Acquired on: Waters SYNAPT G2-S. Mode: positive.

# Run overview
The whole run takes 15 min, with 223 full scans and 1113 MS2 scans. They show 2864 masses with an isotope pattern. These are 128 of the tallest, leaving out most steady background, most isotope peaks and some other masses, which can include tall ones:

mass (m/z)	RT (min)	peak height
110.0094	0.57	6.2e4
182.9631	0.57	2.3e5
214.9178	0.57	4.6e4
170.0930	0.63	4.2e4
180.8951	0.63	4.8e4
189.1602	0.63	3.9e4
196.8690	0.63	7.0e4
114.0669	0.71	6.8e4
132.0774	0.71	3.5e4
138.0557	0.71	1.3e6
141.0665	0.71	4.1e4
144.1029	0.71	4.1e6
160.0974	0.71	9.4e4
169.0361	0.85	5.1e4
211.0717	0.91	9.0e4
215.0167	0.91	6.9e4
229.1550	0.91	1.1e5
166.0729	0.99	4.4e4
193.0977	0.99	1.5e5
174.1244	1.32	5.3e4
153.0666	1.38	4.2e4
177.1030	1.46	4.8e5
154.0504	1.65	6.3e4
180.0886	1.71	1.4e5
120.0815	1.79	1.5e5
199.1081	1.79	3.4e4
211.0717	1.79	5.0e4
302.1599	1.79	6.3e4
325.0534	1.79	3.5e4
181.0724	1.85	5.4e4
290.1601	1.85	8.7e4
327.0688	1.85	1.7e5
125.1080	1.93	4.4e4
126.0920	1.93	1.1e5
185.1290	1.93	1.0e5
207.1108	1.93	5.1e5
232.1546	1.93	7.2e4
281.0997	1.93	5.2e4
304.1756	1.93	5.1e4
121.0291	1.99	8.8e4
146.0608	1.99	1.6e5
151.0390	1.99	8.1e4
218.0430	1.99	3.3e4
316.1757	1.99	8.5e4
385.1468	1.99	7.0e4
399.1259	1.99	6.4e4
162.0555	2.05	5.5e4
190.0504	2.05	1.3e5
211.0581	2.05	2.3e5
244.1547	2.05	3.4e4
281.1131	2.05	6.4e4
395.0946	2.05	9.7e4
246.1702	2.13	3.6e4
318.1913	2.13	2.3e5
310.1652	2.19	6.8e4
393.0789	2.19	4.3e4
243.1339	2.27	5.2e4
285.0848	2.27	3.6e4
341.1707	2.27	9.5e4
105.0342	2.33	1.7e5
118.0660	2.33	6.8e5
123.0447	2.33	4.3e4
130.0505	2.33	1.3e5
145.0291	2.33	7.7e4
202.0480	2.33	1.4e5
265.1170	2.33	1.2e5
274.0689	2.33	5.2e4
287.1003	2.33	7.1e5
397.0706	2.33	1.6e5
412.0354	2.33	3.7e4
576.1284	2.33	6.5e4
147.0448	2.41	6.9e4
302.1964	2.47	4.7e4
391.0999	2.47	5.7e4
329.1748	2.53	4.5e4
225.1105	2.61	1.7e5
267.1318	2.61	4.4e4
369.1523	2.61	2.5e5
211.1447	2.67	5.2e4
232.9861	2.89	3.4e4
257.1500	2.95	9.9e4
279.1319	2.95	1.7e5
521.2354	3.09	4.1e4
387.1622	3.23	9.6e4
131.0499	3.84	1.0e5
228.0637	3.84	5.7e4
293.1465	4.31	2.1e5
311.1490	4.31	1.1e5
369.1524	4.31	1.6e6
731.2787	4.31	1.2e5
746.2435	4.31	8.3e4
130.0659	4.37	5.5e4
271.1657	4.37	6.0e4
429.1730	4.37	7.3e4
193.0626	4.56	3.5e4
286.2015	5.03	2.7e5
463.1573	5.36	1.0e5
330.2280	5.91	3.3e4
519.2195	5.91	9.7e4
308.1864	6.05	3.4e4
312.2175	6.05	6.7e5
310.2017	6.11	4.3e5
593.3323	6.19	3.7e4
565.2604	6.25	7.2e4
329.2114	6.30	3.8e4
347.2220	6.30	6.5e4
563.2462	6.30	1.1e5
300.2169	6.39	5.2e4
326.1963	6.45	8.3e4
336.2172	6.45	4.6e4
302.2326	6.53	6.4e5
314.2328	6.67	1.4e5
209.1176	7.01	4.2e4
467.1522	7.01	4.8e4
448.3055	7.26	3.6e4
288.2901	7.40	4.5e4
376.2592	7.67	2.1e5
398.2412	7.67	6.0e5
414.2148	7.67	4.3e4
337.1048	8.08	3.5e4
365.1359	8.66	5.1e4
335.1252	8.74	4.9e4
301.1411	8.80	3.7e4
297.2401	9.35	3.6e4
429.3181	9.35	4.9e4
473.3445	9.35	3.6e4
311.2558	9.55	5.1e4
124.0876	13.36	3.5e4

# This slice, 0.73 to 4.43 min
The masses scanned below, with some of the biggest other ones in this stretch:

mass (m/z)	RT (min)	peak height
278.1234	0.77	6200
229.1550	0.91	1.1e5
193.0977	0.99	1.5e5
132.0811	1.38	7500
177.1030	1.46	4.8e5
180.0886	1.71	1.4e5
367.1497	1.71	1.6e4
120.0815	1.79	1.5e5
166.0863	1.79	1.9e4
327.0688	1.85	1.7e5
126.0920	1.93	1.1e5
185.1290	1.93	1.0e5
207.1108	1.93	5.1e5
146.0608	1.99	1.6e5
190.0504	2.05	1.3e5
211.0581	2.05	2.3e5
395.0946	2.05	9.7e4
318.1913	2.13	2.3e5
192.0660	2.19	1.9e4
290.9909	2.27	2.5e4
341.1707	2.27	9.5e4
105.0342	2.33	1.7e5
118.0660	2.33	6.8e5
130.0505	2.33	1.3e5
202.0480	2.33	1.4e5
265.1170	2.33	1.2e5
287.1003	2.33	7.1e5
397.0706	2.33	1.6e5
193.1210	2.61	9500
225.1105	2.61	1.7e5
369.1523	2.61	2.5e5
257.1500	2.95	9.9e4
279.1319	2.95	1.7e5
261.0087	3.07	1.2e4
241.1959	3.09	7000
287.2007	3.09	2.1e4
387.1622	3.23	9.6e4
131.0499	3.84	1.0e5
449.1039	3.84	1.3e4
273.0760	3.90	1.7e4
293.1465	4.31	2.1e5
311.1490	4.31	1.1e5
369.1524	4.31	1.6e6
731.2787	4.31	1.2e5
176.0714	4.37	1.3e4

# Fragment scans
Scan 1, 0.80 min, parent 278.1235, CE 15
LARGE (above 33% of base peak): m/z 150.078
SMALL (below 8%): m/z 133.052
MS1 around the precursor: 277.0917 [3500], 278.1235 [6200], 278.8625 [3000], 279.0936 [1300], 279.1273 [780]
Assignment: Ion formula probably C12H16N5O3+.
Peak formulas, by exact mass:
- 133.052: C6H5N4+ (C6H11NO3 lost)
- 150.078: C6H8N5+ (C6H8O3 lost)

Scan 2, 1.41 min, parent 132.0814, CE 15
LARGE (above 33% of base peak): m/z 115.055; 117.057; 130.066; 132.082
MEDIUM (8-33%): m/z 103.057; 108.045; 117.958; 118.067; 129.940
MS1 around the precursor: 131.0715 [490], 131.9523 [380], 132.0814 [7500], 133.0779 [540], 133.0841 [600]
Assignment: The ion is C9H10N+.
Peak formulas, by exact mass:
- 115.055: C9H7+ (NH3 lost)
- 132.082: C9H10N+ precursor

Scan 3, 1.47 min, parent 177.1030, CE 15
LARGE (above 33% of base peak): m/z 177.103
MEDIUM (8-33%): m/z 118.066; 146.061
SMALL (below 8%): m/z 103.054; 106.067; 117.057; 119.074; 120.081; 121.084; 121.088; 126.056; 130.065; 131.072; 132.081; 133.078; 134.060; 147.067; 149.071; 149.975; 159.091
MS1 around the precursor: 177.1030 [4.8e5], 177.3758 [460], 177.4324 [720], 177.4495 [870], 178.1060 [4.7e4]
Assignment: Ion C10H13N2O+, likely [M+H]+ of C10H12N2O; structure open. Class: Pyridines and derivatives.
Peak formulas, by exact mass:
- 103.054: C8H7+ (C2H6N2O lost)
- 106.067: C7H8N+ (C3H5NO lost)
- 118.066: C8H8N+ (C2H5NO lost)
- 120.081: C8H10N+ (C2H3NO lost)
- 130.065: C9H8N+ (CH5NO lost)
- 132.081: C9H10N+ (CH3NO lost)
- 134.060: C8H8NO+ (C2H5N lost)
- 146.061: C9H8NO+ (CH5N lost)
- 149.071: C8H9N2O+ (C2H4 lost)
- 159.091: C10H11N2+ (H2O lost)
- 177.103: C10H13N2O+ precursor
Chance of each structure for C10H12N2O [M+H]+:
- cotinine, CN1C(=O)CCC1c1cccnc1 0.21
- none of these 0.79

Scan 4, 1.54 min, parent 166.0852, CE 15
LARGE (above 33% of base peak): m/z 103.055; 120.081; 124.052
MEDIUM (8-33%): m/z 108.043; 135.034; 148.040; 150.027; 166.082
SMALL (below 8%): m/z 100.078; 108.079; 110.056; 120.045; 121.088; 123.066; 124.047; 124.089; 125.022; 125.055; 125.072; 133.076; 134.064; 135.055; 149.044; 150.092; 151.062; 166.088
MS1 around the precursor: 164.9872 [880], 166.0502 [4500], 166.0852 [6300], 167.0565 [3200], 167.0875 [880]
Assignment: The ion is C9H12NO2+.
Peak formulas, by exact mass:
- 103.055: C8H7+ (CH5NO2 lost)
- 120.045: C7H6NO+ (C2H6O lost)
- 120.081: C8H10N+ (CH2O2 lost)
- 166.088: C9H12NO2+ precursor
Chance of each structure for C9H11NO2 [M+H]+:
- Phenylalanine, NC(Cc1ccccc1)C(=O)O 0.21
- none of these 0.79

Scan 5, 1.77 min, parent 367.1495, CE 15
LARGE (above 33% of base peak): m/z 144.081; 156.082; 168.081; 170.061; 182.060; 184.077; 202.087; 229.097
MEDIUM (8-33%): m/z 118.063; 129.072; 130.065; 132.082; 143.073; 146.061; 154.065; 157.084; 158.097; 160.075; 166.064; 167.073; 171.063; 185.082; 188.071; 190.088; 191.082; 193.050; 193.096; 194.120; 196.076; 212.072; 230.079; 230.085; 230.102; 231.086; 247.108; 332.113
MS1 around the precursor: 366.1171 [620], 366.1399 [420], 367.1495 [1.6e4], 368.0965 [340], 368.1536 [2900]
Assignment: The ion is C17H23N2O7+.
Peak formulas, by exact mass:
- 130.065: C9H8N+
- 132.082: C9H10N+
- 144.081: C10H10N+
- 146.061: C9H8NO+
- 154.065: C11H8N+
- 156.082: C11H10N+
- 158.097: C11H12N+
- 160.075: C10H10NO+
- 166.064: C12H8N+
- 168.081: C12H10N+ (C5H13NO7 lost)
- 170.061: C11H8NO+ (C6H15NO6 lost)
- 182.060: C12H8NO+
- 184.077: C12H10NO+ (C5H13NO6 lost)
- 188.071: C11H10NO2+ (C6H13NO5 lost)
- 191.082: C10H11N2O2+ (C7H12O5 lost)
- 193.050: C10H9O4+ (C7H14N2O3 lost)
- 193.096: C10H13N2O2+ (C7H10O5 lost)
- 196.076: C13H10NO+
- 202.087: C12H12NO2+ (C5H11NO5 lost)
- 229.097: C13H13N2O2+ (C4H10O5 lost)
- 230.102: C10H16NO5+ (C7H7NO2 lost)
- 247.108: C13H15N2O3+ (C4H8O4 lost)
- 332.113: C17H18NO6+ (H2O + NH3 lost)

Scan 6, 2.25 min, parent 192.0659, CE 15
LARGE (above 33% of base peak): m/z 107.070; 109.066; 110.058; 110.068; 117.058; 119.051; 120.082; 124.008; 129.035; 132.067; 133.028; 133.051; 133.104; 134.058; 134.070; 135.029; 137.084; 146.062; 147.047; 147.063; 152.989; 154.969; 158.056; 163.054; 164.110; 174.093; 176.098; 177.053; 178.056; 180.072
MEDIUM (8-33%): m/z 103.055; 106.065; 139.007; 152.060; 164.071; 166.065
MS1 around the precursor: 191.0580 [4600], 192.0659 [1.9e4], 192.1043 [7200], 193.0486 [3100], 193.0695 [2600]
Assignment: Ion formula probably C10H10NO3+. Much of the strong signal is not assigned to this ion.

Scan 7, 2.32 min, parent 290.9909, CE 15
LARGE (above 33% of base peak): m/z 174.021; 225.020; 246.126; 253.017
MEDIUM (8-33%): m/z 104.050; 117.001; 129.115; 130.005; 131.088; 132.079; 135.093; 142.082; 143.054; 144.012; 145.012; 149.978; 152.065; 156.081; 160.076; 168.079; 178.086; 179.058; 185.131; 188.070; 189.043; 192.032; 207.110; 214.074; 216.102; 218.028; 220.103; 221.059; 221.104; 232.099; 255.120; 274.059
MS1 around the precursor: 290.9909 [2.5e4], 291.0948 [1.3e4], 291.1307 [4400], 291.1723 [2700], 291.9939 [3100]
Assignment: No annotation.

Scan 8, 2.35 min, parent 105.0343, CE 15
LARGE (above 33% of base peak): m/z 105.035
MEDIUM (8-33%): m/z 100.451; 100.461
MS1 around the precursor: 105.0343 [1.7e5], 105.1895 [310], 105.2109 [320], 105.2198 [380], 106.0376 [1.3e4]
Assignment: Ion formula probably C7H5O+. May be an in-source fragment.

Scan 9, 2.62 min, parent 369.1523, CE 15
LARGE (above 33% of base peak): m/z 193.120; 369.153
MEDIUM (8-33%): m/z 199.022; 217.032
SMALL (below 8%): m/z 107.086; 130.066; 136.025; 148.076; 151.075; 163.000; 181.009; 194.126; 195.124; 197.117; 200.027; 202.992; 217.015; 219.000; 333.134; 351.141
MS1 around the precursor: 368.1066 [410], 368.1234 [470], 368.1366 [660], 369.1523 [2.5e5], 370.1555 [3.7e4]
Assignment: Ion C16H26NaO8+, likely [M+Na]+ of C16H26O8; structure open.
Peak formulas, by exact mass:
- 107.086: C8H11+
- 151.075: C9H11O2+
- 163.000: C6H4NaO4+
- 193.120: C10H18NaO2+ (C6H8O6 lost)
- 199.022: C6H8NaO6+ (C10H18O2 lost)
- 217.032: C6H10NaO7+ (C10H16O lost)
- 369.153: C16H26NaO8+ precursor

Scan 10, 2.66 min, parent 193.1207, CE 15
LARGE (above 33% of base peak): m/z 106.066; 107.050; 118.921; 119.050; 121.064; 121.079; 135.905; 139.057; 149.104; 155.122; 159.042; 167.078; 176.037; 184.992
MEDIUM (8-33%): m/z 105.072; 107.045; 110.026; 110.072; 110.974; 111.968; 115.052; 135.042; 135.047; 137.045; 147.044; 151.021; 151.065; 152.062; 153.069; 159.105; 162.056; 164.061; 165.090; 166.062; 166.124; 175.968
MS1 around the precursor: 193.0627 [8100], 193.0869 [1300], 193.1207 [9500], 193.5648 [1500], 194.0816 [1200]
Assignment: Appears at about the same time as scan 9, which has this ion among its fragments, so it may be a piece formed before the scan. Going by this scan only: Ion formula probably C12H17O2+. This spectrum alone may not be enough to confirm it. Much of the strong signal is not assigned to this ion. The spectrum may be mixed.

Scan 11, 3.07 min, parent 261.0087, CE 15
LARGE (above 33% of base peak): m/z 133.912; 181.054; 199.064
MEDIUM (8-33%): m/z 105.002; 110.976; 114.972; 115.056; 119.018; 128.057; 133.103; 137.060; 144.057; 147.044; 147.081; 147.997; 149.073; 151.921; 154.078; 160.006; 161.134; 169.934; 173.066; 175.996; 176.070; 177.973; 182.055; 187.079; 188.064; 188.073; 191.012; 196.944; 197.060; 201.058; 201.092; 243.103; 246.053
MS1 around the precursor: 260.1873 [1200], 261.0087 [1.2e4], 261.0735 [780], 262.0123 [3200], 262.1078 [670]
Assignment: Neutral losses: SO3 to 181.054.

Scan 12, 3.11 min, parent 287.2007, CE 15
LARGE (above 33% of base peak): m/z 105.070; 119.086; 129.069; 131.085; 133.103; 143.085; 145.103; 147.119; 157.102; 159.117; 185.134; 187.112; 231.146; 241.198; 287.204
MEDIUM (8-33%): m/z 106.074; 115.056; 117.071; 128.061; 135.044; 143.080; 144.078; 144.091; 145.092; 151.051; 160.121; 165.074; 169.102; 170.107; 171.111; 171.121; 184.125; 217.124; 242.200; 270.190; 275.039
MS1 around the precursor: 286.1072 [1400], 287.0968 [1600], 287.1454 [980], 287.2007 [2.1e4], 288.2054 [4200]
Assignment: The ion is C19H27O2+.
Peak formulas, by exact mass:
- 105.070: C8H9+ (C11H18O2 lost)
- 117.071: C9H9+ (C10H18O2 lost)
- 119.086: C9H11+ (C10H16O2 lost)
- 129.069: C10H9+ (C9H18O2 lost)
- 131.085: C10H11+ (C9H16O2 lost)
- 133.103: C10H13+ (C9H14O2 lost)
- 135.044: C8H7O2+ (C11H20 lost)
- 143.085: C11H11+ (C8H16O2 lost)
- 157.102: C12H13+ (C7H14O2 lost)
- 159.117: C12H15+ (C7H12O2 lost)
- 169.102: C13H13+ (C6H14O2 lost)
- 187.112: C13H15O+ (C6H12O lost)
- 217.124: C14H17O2+ (C5H10 lost)
- 287.204: C19H27O2+ precursor

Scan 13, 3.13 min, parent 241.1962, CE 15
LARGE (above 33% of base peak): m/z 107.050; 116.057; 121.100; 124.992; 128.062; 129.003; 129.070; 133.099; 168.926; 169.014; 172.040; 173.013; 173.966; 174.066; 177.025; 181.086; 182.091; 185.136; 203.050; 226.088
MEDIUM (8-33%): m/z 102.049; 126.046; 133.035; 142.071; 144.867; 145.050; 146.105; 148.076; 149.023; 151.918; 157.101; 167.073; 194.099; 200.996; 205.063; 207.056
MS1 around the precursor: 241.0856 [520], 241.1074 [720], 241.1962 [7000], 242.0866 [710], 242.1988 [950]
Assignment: The ion is C18H25+. May be an in-source fragment. Much of the strong signal is not assigned to this ion.

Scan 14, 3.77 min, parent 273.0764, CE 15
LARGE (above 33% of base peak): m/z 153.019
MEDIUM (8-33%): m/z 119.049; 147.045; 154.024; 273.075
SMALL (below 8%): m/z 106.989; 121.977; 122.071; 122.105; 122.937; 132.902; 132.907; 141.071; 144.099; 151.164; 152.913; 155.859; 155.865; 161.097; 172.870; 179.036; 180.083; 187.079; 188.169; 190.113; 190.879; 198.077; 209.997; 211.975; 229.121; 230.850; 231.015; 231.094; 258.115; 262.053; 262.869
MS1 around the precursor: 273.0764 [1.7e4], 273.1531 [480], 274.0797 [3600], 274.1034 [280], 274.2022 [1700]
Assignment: The ion is C15H13O5+.
Peak formulas, by exact mass:
- 119.049: C8H7O+ (C7H6O4 lost)
- 147.045: C9H7O2+ (C6H6O3 lost)
- 153.019: C7H5O4+ (C8H8O lost)
- 273.075: C15H13O5+ precursor

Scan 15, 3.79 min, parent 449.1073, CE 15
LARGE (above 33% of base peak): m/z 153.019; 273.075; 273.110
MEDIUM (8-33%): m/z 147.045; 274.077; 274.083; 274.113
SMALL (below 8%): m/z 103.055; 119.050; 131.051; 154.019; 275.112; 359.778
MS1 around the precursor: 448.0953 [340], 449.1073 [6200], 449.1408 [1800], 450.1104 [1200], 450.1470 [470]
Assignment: The ion is C21H21O11+.
Peak formulas, by exact mass:
- 119.050: C8H7O+
- 147.045: C9H7O2+
- 153.019: C7H5O4+
- 273.075: C15H13O5+ (C6H8O6 lost)

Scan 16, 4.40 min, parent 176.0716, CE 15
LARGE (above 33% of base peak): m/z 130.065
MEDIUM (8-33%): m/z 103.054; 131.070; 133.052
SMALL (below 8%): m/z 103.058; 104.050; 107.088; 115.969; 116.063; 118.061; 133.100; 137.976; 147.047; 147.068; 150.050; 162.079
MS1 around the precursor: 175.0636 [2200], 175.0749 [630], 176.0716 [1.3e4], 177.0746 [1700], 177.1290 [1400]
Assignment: [M+H]+ of C10H9NO2; best candidate, uncertain: Indole-3-acetic acid, O=C(O)Cc1c[nH]c2ccccc12. A better scan would help confirm this.
Peak formulas, by exact mass:
- 103.054: C8H7+ (C2H3NO2 lost)
- 104.050: C7H6N+ (C3H4O2 lost)
- 130.065: C9H8N+ (CH2O2 lost)
Chance of each structure for C10H9NO2 [M+H]+:
- Indole-3-acetic acid, O=C(O)Cc1c[nH]c2ccccc12 0.66
- none of these 0.34

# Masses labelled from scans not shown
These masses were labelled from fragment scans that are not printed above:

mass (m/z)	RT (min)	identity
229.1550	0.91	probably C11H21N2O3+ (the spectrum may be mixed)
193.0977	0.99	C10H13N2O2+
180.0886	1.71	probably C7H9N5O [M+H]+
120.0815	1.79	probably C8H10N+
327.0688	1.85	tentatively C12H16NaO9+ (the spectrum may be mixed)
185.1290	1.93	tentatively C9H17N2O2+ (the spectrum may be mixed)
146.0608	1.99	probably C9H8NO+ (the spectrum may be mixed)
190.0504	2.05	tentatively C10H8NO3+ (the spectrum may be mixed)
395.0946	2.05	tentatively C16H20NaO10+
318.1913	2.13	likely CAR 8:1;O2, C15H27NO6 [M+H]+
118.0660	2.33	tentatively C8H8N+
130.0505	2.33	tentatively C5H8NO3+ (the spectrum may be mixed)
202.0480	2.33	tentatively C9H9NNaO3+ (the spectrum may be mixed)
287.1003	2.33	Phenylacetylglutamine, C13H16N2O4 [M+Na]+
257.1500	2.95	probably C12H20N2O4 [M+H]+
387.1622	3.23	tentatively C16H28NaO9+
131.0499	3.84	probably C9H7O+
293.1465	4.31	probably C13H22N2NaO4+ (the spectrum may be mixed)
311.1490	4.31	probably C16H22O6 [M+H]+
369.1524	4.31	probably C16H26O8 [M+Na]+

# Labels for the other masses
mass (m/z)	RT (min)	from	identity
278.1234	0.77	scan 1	tentatively C12H16N5O3+
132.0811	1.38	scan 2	C9H10N+
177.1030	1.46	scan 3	probably C10H12N2O [M+H]+
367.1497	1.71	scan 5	C17H23N2O7+
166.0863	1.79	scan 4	C9H12NO2+
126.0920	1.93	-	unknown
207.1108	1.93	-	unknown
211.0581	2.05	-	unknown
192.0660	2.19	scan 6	tentatively C10H10NO3+ (the spectrum may be mixed)
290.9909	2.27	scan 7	unknown
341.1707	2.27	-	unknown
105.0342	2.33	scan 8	tentatively C7H5O+
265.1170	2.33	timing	probably [M+H]+ of the molecule that gives 287.1003 (Phenylacetylglutamine)
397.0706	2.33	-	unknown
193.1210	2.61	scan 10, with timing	C12H17O2+, probably an in-source fragment of the molecule that gives 369.1523 (C16H26O8)
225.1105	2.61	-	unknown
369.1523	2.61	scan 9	probably C16H26O8 [M+Na]+
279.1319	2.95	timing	probably [M+Na]+ of the molecule that gives 257.1500 (C12H20N2O4)
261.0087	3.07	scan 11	unknown
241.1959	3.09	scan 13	probably C18H25+ (the spectrum may be mixed)
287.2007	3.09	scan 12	C19H27O2+
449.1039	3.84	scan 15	C21H21O11+
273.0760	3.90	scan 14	C15H13O5+
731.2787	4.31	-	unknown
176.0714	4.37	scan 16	tentatively Indole-3-acetic acid, C10H9NO2 [M+H]+

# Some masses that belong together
- At 2.33 min, 2 masses probably come from one molecule, Phenylacetylglutamine (C13H16N2O4): 287.1003 [M+Na]+ and 265.1170 [M+H]+.
- At 2.61 min, 2 masses probably come from one molecule, C16H26O8: 369.1523 [M+Na]+ and 193.1210 fragment.
- At 2.95 min, 2 masses probably come from one molecule, C12H20N2O4: 257.1500 [M+H]+ and 279.1319 [M+Na]+.